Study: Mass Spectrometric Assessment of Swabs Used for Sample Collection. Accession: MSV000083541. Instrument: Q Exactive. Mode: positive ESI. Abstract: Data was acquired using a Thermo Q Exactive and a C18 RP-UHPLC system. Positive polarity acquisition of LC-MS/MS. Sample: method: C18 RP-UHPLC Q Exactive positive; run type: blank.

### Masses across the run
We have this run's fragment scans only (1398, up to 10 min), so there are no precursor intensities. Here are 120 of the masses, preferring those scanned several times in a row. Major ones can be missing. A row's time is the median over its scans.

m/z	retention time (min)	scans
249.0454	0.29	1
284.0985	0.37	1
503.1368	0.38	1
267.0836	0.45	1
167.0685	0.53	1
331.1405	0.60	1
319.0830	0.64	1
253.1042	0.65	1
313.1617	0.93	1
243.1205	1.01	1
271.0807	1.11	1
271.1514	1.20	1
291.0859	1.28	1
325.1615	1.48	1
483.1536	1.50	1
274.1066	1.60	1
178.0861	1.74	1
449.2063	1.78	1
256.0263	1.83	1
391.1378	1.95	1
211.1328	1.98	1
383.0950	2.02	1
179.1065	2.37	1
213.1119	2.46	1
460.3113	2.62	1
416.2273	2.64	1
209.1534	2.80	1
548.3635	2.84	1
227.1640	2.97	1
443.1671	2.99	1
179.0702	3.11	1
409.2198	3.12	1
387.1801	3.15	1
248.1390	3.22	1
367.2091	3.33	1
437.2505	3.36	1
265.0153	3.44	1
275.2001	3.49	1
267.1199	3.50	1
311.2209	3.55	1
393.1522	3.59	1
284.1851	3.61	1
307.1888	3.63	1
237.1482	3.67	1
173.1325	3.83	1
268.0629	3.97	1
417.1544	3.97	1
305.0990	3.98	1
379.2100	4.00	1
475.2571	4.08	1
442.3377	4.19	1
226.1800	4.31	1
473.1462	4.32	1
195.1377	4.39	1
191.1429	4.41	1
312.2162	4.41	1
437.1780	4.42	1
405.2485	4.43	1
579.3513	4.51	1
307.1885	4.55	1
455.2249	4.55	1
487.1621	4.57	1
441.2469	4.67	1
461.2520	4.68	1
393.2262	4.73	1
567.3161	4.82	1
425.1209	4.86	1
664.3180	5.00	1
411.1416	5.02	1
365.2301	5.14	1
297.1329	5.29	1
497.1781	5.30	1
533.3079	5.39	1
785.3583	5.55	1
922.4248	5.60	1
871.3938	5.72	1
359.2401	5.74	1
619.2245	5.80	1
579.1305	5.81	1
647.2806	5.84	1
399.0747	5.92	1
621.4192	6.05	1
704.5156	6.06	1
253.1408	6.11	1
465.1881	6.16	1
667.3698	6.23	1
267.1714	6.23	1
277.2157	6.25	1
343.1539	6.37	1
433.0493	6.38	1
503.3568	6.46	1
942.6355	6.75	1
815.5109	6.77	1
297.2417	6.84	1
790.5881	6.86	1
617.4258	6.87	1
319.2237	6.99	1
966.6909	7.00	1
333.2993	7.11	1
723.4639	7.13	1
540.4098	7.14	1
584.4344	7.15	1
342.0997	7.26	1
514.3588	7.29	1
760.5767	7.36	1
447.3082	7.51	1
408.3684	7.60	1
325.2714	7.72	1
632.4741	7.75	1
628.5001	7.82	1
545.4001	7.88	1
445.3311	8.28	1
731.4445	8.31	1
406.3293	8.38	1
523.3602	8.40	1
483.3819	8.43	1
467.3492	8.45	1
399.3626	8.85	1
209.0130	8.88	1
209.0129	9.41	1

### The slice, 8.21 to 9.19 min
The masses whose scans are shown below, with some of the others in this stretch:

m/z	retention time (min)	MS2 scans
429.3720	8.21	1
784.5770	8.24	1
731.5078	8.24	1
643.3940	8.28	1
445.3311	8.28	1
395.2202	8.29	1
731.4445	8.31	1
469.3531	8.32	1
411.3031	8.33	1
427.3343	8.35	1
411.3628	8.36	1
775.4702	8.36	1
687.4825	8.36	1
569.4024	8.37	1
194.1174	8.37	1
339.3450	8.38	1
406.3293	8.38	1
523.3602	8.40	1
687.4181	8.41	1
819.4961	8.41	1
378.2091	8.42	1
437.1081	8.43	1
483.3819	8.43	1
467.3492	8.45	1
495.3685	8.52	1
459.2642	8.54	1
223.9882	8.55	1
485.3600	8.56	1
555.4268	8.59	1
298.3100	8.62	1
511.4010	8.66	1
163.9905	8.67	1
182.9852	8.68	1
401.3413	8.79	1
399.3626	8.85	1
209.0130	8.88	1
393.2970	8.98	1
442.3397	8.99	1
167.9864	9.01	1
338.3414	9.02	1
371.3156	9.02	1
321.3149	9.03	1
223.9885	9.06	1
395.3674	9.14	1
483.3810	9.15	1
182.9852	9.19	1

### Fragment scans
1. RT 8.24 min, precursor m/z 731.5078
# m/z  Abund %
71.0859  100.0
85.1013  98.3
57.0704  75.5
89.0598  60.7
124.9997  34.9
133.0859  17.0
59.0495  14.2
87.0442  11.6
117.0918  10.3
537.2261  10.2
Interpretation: [M+H]+ of C36H75O12P; a weak lead is CCCCCCCCCCOCCOCCOCCOCCOP(=O)(O)OCCOCCOCCOCCOCCCCCCCCCC or something close to it. Estimated probability 0.63.
Fragment ions: 57.0704 C4H9+; 59.0495 C3H7O+; 71.0859 C5H11+; 85.1013 C6H13+; 87.0442 C4H7O2+; 89.0598 C4H9O2+; 117.0918 C6H13O2+; 124.9997 C2H6O4P+; 133.0859 C6H13O3+

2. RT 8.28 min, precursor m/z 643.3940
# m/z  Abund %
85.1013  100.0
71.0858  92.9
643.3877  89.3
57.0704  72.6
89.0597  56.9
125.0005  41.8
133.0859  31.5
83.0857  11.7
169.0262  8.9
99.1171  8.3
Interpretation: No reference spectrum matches. Candidate ion formulas, none certain: C34H60O9P+ 0.10. Low-mass fragments fit 133.0859 C6H13O3+, 99.1171 C7H15+, 89.0597 C4H9O2+, 85.1013 C6H13+, 83.0857 C6H11+, 71.0858 C5H11+, 57.0704 C4H9+. Possible markers: 133.0859 (polyethylene glycol unit), 89.0597 (polyethylene glycol unit).

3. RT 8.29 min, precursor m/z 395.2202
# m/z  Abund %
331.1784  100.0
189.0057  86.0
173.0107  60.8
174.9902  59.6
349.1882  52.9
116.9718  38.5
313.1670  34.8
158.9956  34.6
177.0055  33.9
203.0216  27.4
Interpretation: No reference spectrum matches. Formula: undetermined.

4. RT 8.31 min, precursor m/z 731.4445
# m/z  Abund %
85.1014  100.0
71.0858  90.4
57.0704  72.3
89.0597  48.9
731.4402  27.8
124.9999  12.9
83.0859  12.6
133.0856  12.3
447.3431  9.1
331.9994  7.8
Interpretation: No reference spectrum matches. Formula: undetermined. Low-mass fragments fit 89.0597 C4H9O2+, 85.1014 C6H13+, 83.0859 C6H11+, 71.0858 C5H11+, 57.0704 C4H9+. Possible markers: 89.0597 (polyethylene glycol unit).

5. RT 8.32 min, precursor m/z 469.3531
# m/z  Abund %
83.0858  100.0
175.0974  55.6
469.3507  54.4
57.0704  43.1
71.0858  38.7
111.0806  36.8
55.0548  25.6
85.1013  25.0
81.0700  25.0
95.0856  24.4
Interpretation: Tentative composition C27H49O6+. Estimated probability 0.88.
Fragment ions: 55.0548 C4H7+; 57.0704 C4H9+; 71.0858 C5H11+; 81.0700 C6H9+; 83.0858 C6H11+; 85.1013 C6H13+; 95.0856 C7H11+; 111.0806 C7H11O+; 175.0974 C8H15O4+; 469.3507 precursor

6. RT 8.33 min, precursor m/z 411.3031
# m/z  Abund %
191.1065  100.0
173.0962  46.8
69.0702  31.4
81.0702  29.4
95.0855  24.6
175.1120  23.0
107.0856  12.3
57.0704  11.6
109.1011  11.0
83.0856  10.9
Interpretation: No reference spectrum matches. Candidate ion formulas, none certain: C23H43N2O2S+ 0.09. Low-mass fragments fit 109.1011 C8H13+, 107.0856 C8H11+, 95.0855 C7H11+, 83.0856 C6H11+, 81.0702 C6H9+, 69.0702 C5H9+, 57.0704 C4H9+.

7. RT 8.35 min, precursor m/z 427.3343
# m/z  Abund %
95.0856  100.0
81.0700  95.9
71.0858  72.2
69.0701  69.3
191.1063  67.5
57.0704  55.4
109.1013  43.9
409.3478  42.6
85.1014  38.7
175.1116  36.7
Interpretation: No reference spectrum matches. Formula: undetermined. Low-mass fragments fit 109.1013 C8H13+, 95.0856 C7H11+, 85.1014 C6H13+, 81.0700 C6H9+, 71.0858 C5H11+, 69.0701 C5H9+, 57.0704 C4H9+.

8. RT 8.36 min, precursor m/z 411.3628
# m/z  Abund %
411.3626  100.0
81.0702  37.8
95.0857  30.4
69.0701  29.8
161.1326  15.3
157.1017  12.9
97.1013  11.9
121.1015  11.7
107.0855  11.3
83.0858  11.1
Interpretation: C29H47O+; most likely C29H46O as [M+H]+. No structure assigned. Estimated probability 0.76. Likely class: Steroids and steroid derivatives.
Fragment ions: 69.0701 C5H9+; 81.0702 C6H9+; 83.0858 C6H11+; 95.0857 C7H11+; 97.1013 C7H13+; 107.0855 C8H11+; 121.1015 C9H13+; 157.1017 C12H13+; 161.1326 C12H17+; 411.3626 precursor
Candidates, with the chance of each: 24% Stigmasta-3,5-dien-7-one, CCC(CCC(C)C1CCC2C3C(=O)C=C4C=CCCC4(C)C3CCC12C)C(C)C as [M+H]+; 6% CCC(CCC(C)C1CCC2C3C(=O)C=C4CC(O)CCC4(C)C3CCC12C)C(C)C as [M+H-H2O]+; 4% Stigmasta-4,6-dien-3-one, CCC(CCC(C)C1CCC2C3C=CC4=CC(=O)CCC4(C)C3CCC12C)C(C)C as [M+H]+; 66% none of these

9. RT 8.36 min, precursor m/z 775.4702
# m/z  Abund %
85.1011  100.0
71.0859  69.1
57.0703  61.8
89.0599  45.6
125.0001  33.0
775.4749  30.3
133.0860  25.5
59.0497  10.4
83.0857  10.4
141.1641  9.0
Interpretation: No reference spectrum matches. Formula: undetermined. Low-mass fragments fit 141.1641 C10H21+, 133.0860 C6H13O3+, 89.0599 C4H9O2+, 85.1011 C6H13+, 83.0857 C6H11+, 71.0859 C5H11+, 59.0497 C3H7O+, 57.0703 C4H9+. Possible markers: 133.0860 (polyethylene glycol unit), 89.0599 (polyethylene glycol unit).

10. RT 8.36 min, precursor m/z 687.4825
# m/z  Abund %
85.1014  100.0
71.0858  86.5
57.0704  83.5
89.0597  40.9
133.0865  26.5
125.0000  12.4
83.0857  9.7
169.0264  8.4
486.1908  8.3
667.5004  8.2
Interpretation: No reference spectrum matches. Formula: undetermined. Low-mass fragments fit 133.0865 C6H13O3+, 89.0597 C4H9O2+, 85.1014 C6H13+, 83.0857 C6H11+, 71.0858 C5H11+, 57.0704 C4H9+. Possible markers: 133.0865 (polyethylene glycol unit), 89.0597 (polyethylene glycol unit).

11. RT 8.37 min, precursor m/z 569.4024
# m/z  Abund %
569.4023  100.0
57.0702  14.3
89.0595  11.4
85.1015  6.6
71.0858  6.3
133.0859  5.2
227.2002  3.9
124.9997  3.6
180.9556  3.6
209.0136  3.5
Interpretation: [M+Na]+ of C30H58O8; a weak lead is CCCCCCCCC=CCCCCCCCC(=O)OCCOCCOCCOCCOCCOCCO or something close to it. This ion alone may not settle the call. Estimated probability 0.52.
Fragment ions: 57.0702 C4H9+; 71.0858 C5H11+; 85.1015 C6H13+; 227.2002 C14H27O2+; 569.4023 precursor

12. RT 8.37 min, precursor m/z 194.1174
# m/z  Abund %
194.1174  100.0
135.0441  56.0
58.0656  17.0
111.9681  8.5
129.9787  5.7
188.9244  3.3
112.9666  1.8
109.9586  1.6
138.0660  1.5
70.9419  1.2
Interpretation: Composition C11H16NO2+; not identified further. A better scan would help confirm this. Estimated probability 0.97.
Fragment ions: 58.0656 C3H8N+ (loss of C8H8O2); 135.0441 C8H7O2+ (loss of C3H9N); 194.1174 precursor
Candidates for C11H16NO2 [M]+, with the chance of each: 47% (4-carboxyphenyl)methyl-trimethylazanium, C[N+](C)(C)Cc1ccc(C(=O)O)cc1; 53% none of these

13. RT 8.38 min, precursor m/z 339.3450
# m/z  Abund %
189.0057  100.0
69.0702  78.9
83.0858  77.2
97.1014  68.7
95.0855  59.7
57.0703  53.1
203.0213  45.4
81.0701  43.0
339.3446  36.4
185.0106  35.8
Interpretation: Tentative composition C22H44NO+. What was isolated is the M+1 isotope of that ion. Estimated probability 0.83.

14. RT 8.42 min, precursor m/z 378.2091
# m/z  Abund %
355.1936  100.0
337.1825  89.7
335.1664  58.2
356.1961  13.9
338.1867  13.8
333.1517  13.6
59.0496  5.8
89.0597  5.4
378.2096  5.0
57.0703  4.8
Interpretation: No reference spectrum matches. Formula: undetermined. Neutral losses: C2H7N to 333.1517. Low-mass fragments fit 89.0597 C4H9O2+, 59.0496 C3H7O+.

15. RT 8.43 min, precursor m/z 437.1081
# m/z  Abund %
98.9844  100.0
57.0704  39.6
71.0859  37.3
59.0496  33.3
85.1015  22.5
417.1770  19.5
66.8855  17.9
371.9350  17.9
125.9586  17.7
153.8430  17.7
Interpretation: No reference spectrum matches. Formula: undetermined. Low-mass fragments fit 85.1015 C6H13+, 71.0859 C5H11+, 59.0496 C3H7O+, 57.0704 C4H9+.

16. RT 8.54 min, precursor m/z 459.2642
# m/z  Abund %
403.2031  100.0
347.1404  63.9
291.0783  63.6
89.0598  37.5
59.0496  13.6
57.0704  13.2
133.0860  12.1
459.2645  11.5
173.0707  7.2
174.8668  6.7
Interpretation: Tentative composition C27H40O4P+. Estimated probability 0.54.
Fragment ions: 57.0704 C4H9+; 59.0496 C3H7O+; 291.0783 C15H16O4P+ (loss of C12H24); 347.1404 C19H24O4P+ (loss of C8H16); 403.2031 C23H32O4P+ (loss of C4H8); 459.2645 precursor

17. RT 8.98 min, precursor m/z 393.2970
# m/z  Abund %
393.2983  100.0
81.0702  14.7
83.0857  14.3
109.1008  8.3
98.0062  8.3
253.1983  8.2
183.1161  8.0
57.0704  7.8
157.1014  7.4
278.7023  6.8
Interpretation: [M+Na]+ of C22H42O4; a weak lead is Di(2-ethylhexyl) adipate, CCCCC(CC)COC(=O)CCCCC(=O)OCC(CC)CCCC or something close to it. Estimated probability 0.56. Likely class: Fatty Acyls. A better scan would help confirm this.
Fragment ions: 57.0704 C4H9+; 81.0702 C6H9+; 83.0857 C6H11+; 109.1008 C8H13+; 157.1014 C12H13+; 393.2983 precursor
Candidates for C22H42O4 [M+Na]+, with the chance of each: 36% Di(2-ethylhexyl) adipate, CCCCC(CC)COC(=O)CCCCC(=O)OCC(CC)CCCC; 3% Dioctyl adipate, CCCCCCCCOC(=O)CCCCC(=O)OCCCCCCCC; 61% none of these

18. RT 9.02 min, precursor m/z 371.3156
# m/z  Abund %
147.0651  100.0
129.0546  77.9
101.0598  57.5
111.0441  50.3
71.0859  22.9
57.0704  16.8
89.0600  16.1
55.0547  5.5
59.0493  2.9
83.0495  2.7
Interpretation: Elutes with scan 17, and the two masses fit one molecule, C22H42O4, as [M+Na]+ there and [M+H]+ here. Di(2-ethylhexyl) adipate, C22H42O4, [M+H]+, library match (level 2). SMILES CCCCC(CC)COC(=O)CCCCC(=O)OCC(CC)CCCC.
Fragment ions: 55.0547 C4H7+; 57.0704 C4H9+; 71.0859 C5H11+; 83.0495 C5H7O+; 101.0598 C5H9O2+; 111.0441 C6H7O2+; 129.0546 C6H9O3+; 147.0651 C6H11O4+

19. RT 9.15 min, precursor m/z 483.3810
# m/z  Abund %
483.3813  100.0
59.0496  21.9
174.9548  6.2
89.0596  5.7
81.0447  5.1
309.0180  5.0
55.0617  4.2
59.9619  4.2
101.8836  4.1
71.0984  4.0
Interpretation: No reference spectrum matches. Formula: undetermined. Low-mass fragments fit 89.0596 C4H9O2+, 81.0447 C4H5N2+, 59.0496 C3H7O+. Possible markers: 89.0596 (polyethylene glycol unit).

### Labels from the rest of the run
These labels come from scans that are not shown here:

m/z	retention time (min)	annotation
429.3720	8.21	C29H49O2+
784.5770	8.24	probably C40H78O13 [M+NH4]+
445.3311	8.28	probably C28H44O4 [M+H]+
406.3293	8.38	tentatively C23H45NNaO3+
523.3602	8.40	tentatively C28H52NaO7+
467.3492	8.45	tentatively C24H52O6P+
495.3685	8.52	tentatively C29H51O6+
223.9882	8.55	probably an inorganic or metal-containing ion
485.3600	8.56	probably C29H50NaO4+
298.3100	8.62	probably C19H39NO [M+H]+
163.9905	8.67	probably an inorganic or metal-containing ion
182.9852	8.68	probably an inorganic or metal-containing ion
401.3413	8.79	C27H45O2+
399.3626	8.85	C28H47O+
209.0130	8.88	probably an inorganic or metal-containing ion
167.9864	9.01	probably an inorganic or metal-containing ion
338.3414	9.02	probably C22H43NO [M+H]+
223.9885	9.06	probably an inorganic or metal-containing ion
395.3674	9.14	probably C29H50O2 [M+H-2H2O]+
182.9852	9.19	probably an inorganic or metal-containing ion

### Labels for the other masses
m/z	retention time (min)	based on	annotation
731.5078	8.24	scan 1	tentatively CCCCCCCCCCOCCOCCOCCOCCOP(=O)(O)OCCOCCOCCOCCOCCCCCCCCCC or an isomer, C36H75O12P [M+H]+, usually a lab contaminant
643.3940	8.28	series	likely an ethoxylated polymer, one of a series with steps of C2H4O
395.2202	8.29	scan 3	unlabelled
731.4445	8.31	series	likely an ethoxylated polymer, one of a series with steps of C2H4O
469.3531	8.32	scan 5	tentatively C27H49O6+
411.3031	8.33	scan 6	unlabelled
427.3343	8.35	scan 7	unlabelled
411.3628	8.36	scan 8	probably C29H46O [M+H]+
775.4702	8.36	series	likely an ethoxylated polymer, one of a series with steps of C2H4O
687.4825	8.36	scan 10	unlabelled
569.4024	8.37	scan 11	tentatively CCCCCCCCC=CCCCCCCCC(=O)OCCOCCOCCOCCOCCOCCO or an isomer, C30H58O8 [M+Na]+, usually a lab contaminant
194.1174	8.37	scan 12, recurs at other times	probably C11H16NO2+ (perhaps background, or a peak's tail)
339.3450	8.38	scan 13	perhaps an isotope peak of C22H44NO+
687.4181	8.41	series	likely an ethoxylated polymer, one of a series with steps of C2H4O
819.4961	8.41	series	likely an ethoxylated polymer, one of a series with steps of C2H4O
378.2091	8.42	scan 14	unlabelled
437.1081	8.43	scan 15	unlabelled
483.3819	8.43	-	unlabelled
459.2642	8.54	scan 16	tentatively C27H40O4P+
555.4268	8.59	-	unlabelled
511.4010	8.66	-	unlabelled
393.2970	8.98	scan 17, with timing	probably [M+Na]+ of the molecule that gives 371.3156 (putatively Di(2-ethylhexyl) adipate), usually a lab contaminant
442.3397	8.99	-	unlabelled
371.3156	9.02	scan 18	putatively Di(2-ethylhexyl) adipate, C22H42O4 [M+H]+, usually a lab contaminant
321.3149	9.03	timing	probably [M+H-NH3]+ of the molecule that gives 338.3414 (C22H43NO)
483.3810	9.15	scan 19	unlabelled

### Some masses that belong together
- At 9.02 min, 2 masses probably come from one molecule, C22H43NO: 338.3414 [M+H]+ and 321.3149 [M+H-NH3]+.
- At 9.02 min, 2 masses probably come from one molecule, putatively Di(2-ethylhexyl) adipate (C22H42O4), usually a lab contaminant: 371.3156 [M+H]+ and 393.2970 [M+Na]+.